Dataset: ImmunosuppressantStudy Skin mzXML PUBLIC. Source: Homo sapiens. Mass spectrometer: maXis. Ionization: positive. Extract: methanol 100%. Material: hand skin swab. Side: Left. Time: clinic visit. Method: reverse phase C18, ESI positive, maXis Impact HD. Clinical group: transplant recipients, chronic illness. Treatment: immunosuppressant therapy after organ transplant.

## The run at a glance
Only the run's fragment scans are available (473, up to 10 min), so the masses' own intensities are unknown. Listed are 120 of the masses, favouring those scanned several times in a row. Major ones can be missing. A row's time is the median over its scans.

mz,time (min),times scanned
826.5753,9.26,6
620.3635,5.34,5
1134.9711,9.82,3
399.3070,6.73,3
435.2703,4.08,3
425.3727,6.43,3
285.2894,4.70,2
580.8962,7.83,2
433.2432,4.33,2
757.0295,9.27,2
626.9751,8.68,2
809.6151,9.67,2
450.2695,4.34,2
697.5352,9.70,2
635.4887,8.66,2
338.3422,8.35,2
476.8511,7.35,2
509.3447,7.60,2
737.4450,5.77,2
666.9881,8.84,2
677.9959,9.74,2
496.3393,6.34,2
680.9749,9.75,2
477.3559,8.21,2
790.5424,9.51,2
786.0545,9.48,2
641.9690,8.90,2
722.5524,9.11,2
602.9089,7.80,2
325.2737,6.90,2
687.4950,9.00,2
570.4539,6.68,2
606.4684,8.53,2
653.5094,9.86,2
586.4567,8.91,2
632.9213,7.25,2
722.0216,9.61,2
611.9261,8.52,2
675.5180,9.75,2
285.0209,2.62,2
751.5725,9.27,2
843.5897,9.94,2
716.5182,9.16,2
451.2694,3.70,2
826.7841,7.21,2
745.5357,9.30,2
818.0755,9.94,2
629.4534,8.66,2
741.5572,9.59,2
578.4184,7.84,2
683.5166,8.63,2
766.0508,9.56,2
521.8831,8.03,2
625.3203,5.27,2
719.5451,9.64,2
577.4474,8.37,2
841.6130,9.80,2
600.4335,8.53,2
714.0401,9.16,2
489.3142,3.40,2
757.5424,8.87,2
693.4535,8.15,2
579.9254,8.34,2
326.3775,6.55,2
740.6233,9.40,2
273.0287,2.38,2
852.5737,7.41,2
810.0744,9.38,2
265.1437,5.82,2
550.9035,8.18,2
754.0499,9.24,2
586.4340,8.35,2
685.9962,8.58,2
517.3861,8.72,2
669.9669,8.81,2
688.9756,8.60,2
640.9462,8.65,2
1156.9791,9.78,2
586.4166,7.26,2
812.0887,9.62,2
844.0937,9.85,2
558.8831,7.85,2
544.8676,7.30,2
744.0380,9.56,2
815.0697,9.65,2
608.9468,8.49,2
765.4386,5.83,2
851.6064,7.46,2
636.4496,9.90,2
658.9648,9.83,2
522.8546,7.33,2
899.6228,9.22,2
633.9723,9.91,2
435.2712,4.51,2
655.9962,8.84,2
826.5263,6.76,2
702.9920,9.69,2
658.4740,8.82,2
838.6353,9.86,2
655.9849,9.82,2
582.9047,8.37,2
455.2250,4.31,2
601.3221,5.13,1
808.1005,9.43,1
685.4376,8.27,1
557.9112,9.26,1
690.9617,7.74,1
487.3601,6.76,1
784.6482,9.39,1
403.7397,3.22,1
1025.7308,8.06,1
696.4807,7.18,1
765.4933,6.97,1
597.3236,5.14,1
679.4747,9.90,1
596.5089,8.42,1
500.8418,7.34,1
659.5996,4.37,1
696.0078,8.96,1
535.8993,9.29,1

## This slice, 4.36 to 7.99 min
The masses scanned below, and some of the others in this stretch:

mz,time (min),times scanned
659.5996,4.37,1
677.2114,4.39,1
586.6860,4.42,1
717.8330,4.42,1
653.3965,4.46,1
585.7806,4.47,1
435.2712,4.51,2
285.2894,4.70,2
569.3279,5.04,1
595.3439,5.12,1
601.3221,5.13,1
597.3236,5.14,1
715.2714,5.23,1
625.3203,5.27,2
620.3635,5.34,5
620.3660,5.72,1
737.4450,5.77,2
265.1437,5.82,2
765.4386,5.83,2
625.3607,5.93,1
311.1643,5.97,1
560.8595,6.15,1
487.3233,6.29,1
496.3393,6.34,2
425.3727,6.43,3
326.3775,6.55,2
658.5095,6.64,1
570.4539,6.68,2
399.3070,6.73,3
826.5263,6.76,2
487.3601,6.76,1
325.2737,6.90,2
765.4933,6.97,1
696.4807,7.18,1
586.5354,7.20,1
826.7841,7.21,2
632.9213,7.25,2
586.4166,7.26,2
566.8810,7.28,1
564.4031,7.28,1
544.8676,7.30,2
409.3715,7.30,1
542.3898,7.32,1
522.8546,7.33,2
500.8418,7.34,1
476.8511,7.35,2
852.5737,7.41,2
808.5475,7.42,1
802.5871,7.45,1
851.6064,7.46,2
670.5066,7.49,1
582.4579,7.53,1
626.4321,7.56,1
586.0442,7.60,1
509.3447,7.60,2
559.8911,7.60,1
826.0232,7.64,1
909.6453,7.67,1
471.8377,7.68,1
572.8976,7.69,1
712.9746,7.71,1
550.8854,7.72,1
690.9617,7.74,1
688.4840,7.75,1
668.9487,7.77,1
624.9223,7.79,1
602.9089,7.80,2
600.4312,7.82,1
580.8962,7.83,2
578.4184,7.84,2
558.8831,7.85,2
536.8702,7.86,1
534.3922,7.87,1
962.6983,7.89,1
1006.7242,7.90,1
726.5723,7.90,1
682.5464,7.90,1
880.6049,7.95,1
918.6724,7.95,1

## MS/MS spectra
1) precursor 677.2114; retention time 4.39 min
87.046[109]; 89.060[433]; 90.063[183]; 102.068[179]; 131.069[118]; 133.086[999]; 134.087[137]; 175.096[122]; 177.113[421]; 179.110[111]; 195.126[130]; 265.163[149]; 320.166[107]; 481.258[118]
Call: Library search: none. Formula: undetermined. Low-mass fragments fit 89.060 C4H9O2+.

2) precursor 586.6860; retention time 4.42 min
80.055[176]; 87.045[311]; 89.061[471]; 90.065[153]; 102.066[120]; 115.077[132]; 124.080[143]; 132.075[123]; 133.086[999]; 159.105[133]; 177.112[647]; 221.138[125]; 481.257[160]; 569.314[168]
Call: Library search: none. Formula: undetermined. Low-mass fragments fit 89.061 C4H9O2+, 87.045 C4H7O2+.

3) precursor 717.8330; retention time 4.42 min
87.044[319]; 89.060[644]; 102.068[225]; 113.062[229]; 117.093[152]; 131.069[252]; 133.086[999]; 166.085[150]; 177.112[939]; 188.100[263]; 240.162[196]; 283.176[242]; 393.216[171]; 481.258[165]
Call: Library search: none. Formula: undetermined. Low-mass fragments fit 89.060 C4H9O2+, 87.044 C4H7O2+.

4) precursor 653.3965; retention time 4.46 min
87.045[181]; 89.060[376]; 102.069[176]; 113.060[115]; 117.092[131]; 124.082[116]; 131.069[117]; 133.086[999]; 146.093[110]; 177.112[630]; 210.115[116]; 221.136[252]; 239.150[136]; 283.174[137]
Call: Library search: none. Formula: undetermined. Low-mass fragments fit 89.060 C4H9O2+, 87.045 C4H7O2+.

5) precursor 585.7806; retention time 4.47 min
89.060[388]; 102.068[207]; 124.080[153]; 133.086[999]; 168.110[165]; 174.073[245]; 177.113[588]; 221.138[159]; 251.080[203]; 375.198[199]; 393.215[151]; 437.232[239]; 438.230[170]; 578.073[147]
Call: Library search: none. Formula: undetermined. Low-mass fragments fit 89.060 C4H9O2+.

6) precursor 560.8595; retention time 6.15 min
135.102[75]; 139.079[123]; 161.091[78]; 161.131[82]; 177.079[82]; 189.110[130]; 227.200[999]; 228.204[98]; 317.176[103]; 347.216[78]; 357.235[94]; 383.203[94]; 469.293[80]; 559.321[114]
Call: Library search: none. Formula: undetermined. Low-mass fragments fit 135.102 C6H15O3+.

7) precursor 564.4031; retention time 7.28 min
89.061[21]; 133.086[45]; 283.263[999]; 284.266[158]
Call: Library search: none. Candidate ion formulas, none certain: C29H59NO7P+, score 0.55; C36H54NO4+, score 0.22. The first would be C29H58NO7P as [M+H]+.

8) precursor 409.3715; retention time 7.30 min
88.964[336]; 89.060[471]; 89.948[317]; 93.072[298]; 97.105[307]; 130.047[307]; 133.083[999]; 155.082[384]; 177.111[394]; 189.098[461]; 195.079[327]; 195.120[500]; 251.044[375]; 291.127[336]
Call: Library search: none. Formula: undetermined. Low-mass fragments fit 89.060 C4H9O2+.

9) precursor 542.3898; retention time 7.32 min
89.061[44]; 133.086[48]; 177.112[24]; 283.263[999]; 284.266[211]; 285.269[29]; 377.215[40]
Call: Ion formula probably C26H56NO10+. The call may need more than this one scan.

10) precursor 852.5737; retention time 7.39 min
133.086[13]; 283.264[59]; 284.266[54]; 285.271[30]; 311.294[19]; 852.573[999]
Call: Ion formula probably C47H83NO10P+.
Fragment ions: m/z 852.573 C47H83NO10P+ (precursor); m/z 311.294 C20H39O2+

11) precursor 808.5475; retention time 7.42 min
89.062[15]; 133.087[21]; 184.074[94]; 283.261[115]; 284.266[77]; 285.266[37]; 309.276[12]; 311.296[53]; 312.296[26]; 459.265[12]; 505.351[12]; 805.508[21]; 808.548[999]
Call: Ion formula probably C45H79NO9P+. This scan alone may not settle the call.

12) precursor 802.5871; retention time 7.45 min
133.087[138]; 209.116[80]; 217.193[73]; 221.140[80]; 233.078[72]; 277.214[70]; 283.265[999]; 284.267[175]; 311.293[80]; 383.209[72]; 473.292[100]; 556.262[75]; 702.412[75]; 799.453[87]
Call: Ion formula probably C40H84NO14+.
Fragment ions: m/z 311.293 C20H39O2+; m/z 209.116 C12H17O3+

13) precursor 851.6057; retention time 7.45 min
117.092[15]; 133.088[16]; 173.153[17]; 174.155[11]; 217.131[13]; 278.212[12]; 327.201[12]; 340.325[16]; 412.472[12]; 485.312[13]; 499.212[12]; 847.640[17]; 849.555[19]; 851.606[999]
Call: Ion formula probably C43H88NaO14+. Another ion of the same compound would help confirm this.

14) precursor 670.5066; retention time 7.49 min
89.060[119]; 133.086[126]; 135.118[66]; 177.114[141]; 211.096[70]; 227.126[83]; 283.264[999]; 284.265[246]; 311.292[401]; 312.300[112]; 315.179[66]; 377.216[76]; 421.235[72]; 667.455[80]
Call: Tentatively CCCCCCCCCCCCCCCC(=O)OCCOCCOCCOCCOCCOCCOCCOCCOCCO or a related isomer (C34H68O11, [M+NH4]+). Class: Fatty Acyls. This scan alone may not settle the call.
Fragment ions: m/z 315.179 C16H27O6+; m/z 211.096 C11H15O4+; m/z 89.060 C4H9O2+

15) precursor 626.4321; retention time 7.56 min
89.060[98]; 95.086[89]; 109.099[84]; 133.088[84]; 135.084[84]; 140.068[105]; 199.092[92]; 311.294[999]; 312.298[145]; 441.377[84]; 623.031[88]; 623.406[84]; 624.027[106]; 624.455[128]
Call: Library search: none. Formula: undetermined. Low-mass fragments fit 95.086 C7H11+, 89.060 C4H9O2+.

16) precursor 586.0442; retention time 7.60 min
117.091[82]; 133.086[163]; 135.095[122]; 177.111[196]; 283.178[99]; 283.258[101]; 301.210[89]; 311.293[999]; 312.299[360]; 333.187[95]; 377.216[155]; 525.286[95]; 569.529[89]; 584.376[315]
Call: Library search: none. Formula: undetermined. Low-mass fragments fit 117.091 C6H13O2+.

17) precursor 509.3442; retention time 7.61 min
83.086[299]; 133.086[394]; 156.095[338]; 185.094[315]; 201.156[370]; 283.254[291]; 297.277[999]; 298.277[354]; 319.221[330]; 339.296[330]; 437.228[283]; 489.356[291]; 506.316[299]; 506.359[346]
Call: Ion formula probably C29H49O7+. This scan alone may not settle the call.

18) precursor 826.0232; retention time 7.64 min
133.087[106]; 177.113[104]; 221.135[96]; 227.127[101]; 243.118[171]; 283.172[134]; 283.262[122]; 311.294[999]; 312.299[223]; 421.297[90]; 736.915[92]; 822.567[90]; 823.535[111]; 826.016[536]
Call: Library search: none. Formula: undetermined.

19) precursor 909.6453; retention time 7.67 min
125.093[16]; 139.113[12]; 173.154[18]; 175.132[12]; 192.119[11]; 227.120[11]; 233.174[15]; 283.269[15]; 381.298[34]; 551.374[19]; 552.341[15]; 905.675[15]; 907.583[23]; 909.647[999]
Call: Ion formula probably C46H94NaO15+. Another ion of the same compound would help confirm this.

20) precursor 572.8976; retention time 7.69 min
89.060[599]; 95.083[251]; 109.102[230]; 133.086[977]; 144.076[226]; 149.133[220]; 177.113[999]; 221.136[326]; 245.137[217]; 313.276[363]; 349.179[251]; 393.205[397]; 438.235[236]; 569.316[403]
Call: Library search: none. Formula: undetermined. Low-mass fragments fit 149.133 C11H17+, 89.060 C4H9O2+.

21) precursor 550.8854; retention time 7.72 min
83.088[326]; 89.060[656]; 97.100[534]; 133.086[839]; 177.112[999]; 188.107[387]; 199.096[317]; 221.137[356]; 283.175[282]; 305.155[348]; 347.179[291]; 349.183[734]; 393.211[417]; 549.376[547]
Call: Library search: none. Formula: undetermined. Low-mass fragments fit 89.060 C4H9O2+.

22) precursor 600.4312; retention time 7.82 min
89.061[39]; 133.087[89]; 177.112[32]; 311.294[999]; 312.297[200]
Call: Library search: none. Candidate ion formulas, none certain: C29H62NO11+, score 0.22.

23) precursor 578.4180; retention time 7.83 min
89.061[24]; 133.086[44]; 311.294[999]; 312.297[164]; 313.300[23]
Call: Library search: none. Candidate ion formulas, none certain: C30H61NO7P+, score 0.64. The first would be C30H60NO7P as [M+H]+.

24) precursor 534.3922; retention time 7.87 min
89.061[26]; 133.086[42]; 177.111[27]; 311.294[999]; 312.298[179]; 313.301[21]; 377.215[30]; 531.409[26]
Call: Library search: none. Candidate ion formulas, none certain: C28H57NO6P+, score 0.60. The first would be C28H56NO6P as [M+H]+.

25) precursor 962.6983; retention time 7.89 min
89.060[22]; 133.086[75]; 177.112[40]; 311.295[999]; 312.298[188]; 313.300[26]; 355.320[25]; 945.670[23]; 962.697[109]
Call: C48H100NO17+; most likely C48H96O17 as [M+NH4]+. No structure assigned.
Ranked candidates for C48H96O17 [M+NH4]+: CCCCCCCCCCCCCCCCCC(=O)OCCOCCOCCOCCOCCOCCOCCOCCOCCOCCOCCOCCOCCOCCOCCO (in silico) (0.16); other (0.84)
Fragment ions: m/z 962.697 C48H100NO17+ (precursor); m/z 311.295 C20H39O2+; m/z 177.112 C8H17O4+

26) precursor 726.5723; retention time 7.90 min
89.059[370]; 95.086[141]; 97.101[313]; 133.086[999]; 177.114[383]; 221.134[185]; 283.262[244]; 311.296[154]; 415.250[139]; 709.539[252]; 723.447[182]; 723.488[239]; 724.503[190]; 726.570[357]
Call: Ion formula probably C38H80NO11+.
Fragment ions: m/z 726.570 C38H80NO11+ (precursor); m/z 311.296 C20H39O2+; m/z 221.134 C17H17+; m/z 97.101 C7H13+; m/z 95.086 C7H11+

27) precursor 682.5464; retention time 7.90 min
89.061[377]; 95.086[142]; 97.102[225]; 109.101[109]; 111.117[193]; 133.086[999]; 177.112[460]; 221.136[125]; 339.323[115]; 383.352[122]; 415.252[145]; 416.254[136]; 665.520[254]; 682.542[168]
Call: Tentatively CCCCCCCCC=CCCCCCCCCOCCOCCOCCOCCOCCOCCOCCOCCOCCO or a related isomer (C36H72O10, [M+NH4]+). Class: Organooxygen compounds.
Fragment ions: m/z 682.542 C36H76NO10+ (precursor); m/z 665.520 C36H73O10+; m/z 415.252 C18H39O10+; m/z 111.117 C8H15+; m/z 109.101 C8H13+; m/z 95.086 C7H11+

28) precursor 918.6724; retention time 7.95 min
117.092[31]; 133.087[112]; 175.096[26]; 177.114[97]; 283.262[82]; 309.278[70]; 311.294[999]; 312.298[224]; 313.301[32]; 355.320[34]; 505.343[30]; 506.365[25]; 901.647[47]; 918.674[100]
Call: Tentatively CCCCCCCCCCCCCCCCCC(=O)OCCOCCOCCOCCOCCOCCOCCOCCOCCOCCOCCOCCOCCOCCO or a related isomer (C46H92O16, [M+NH4]+).
Fragment ions: m/z 918.674 C46H96NO16+ (precursor); m/z 901.647 C46H93O16+; m/z 311.294 C20H39O2+; m/z 309.278 C20H37O2+

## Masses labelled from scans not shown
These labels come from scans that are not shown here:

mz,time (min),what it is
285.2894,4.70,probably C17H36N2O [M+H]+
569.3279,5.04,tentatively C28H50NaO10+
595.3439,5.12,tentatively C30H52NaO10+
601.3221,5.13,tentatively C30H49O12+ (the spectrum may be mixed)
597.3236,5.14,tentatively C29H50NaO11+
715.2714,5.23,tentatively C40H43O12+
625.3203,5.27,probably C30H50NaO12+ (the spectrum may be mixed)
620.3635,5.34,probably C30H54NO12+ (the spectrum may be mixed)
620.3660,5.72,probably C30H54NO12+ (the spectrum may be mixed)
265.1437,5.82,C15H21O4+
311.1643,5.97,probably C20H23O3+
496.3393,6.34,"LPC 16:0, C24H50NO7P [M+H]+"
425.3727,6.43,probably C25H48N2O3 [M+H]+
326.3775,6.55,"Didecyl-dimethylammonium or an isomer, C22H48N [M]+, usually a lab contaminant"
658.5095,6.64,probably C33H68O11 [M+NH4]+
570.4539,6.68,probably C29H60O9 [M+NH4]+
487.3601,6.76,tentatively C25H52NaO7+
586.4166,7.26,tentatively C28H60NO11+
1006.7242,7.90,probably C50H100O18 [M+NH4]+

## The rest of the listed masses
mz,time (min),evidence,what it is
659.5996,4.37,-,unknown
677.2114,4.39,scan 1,unknown
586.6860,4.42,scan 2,unknown
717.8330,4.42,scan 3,unknown
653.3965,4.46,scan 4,unknown
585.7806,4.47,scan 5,unknown
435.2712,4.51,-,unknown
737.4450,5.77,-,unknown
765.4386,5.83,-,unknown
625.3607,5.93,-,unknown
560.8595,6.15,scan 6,unknown
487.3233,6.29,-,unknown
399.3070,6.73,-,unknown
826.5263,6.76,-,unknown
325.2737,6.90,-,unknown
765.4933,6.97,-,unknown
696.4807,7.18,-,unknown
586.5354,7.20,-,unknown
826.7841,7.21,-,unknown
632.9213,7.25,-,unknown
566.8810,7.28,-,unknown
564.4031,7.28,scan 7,unknown
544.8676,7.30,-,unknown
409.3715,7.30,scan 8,unknown
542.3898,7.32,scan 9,tentatively C26H56NO10+
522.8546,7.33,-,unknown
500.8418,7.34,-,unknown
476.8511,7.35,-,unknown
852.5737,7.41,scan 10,tentatively C47H83NO10P+
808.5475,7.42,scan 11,tentatively C45H79NO9P+
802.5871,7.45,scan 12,tentatively C40H84NO14+
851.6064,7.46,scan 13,tentatively C43H88NaO14+
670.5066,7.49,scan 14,"tentatively CCCCCCCCCCCCCCCC(=O)OCCOCCOCCOCCOCCOCCOCCOCCOCCO or an isomer, C34H68O11 [M+NH4]+, usually a lab contaminant"
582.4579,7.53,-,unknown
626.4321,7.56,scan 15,unknown
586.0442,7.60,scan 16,unknown
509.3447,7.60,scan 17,tentatively C29H49O7+
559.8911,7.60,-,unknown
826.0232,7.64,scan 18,unknown
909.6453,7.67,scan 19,tentatively C46H94NaO15+
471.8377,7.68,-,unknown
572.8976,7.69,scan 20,unknown
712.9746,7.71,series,"probably an ethoxylated polymer, in a series 44.026 Da apart in neutral mass"
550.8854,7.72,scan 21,unknown
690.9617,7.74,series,"probably an ethoxylated polymer, in a series 44.026 Da apart in neutral mass"
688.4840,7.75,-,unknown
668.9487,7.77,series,"probably an ethoxylated polymer, in a series 44.026 Da apart in neutral mass"
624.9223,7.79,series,"probably an ethoxylated polymer, in a series 44.026 Da apart in neutral mass"
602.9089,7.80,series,"probably an ethoxylated polymer, in a series 44.026 Da apart in neutral mass"
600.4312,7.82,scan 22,unknown
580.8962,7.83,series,"probably an ethoxylated polymer, in a series 44.026 Da apart in neutral mass"
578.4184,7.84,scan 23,unknown
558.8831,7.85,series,"probably an ethoxylated polymer, in a series 44.026 Da apart in neutral mass"
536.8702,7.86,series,"probably an ethoxylated polymer, in a series 44.026 Da apart in neutral mass"
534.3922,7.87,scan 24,unknown
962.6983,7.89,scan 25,probably C48H96O17 [M+NH4]+
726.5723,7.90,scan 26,tentatively C38H80NO11+
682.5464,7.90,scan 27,"tentatively CCCCCCCCC=CCCCCCCCCOCCOCCOCCOCCOCCOCCOCCOCCOCCO or an isomer, C36H72O10 [M+NH4]+, usually a lab contaminant"
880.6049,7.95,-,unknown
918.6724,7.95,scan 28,"tentatively CCCCCCCCCCCCCCCCCC(=O)OCCOCCOCCOCCOCCOCCOCCOCCOCCOCCOCCOCCOCCOCCO or an isomer, C46H92O16 [M+NH4]+, usually a lab contaminant"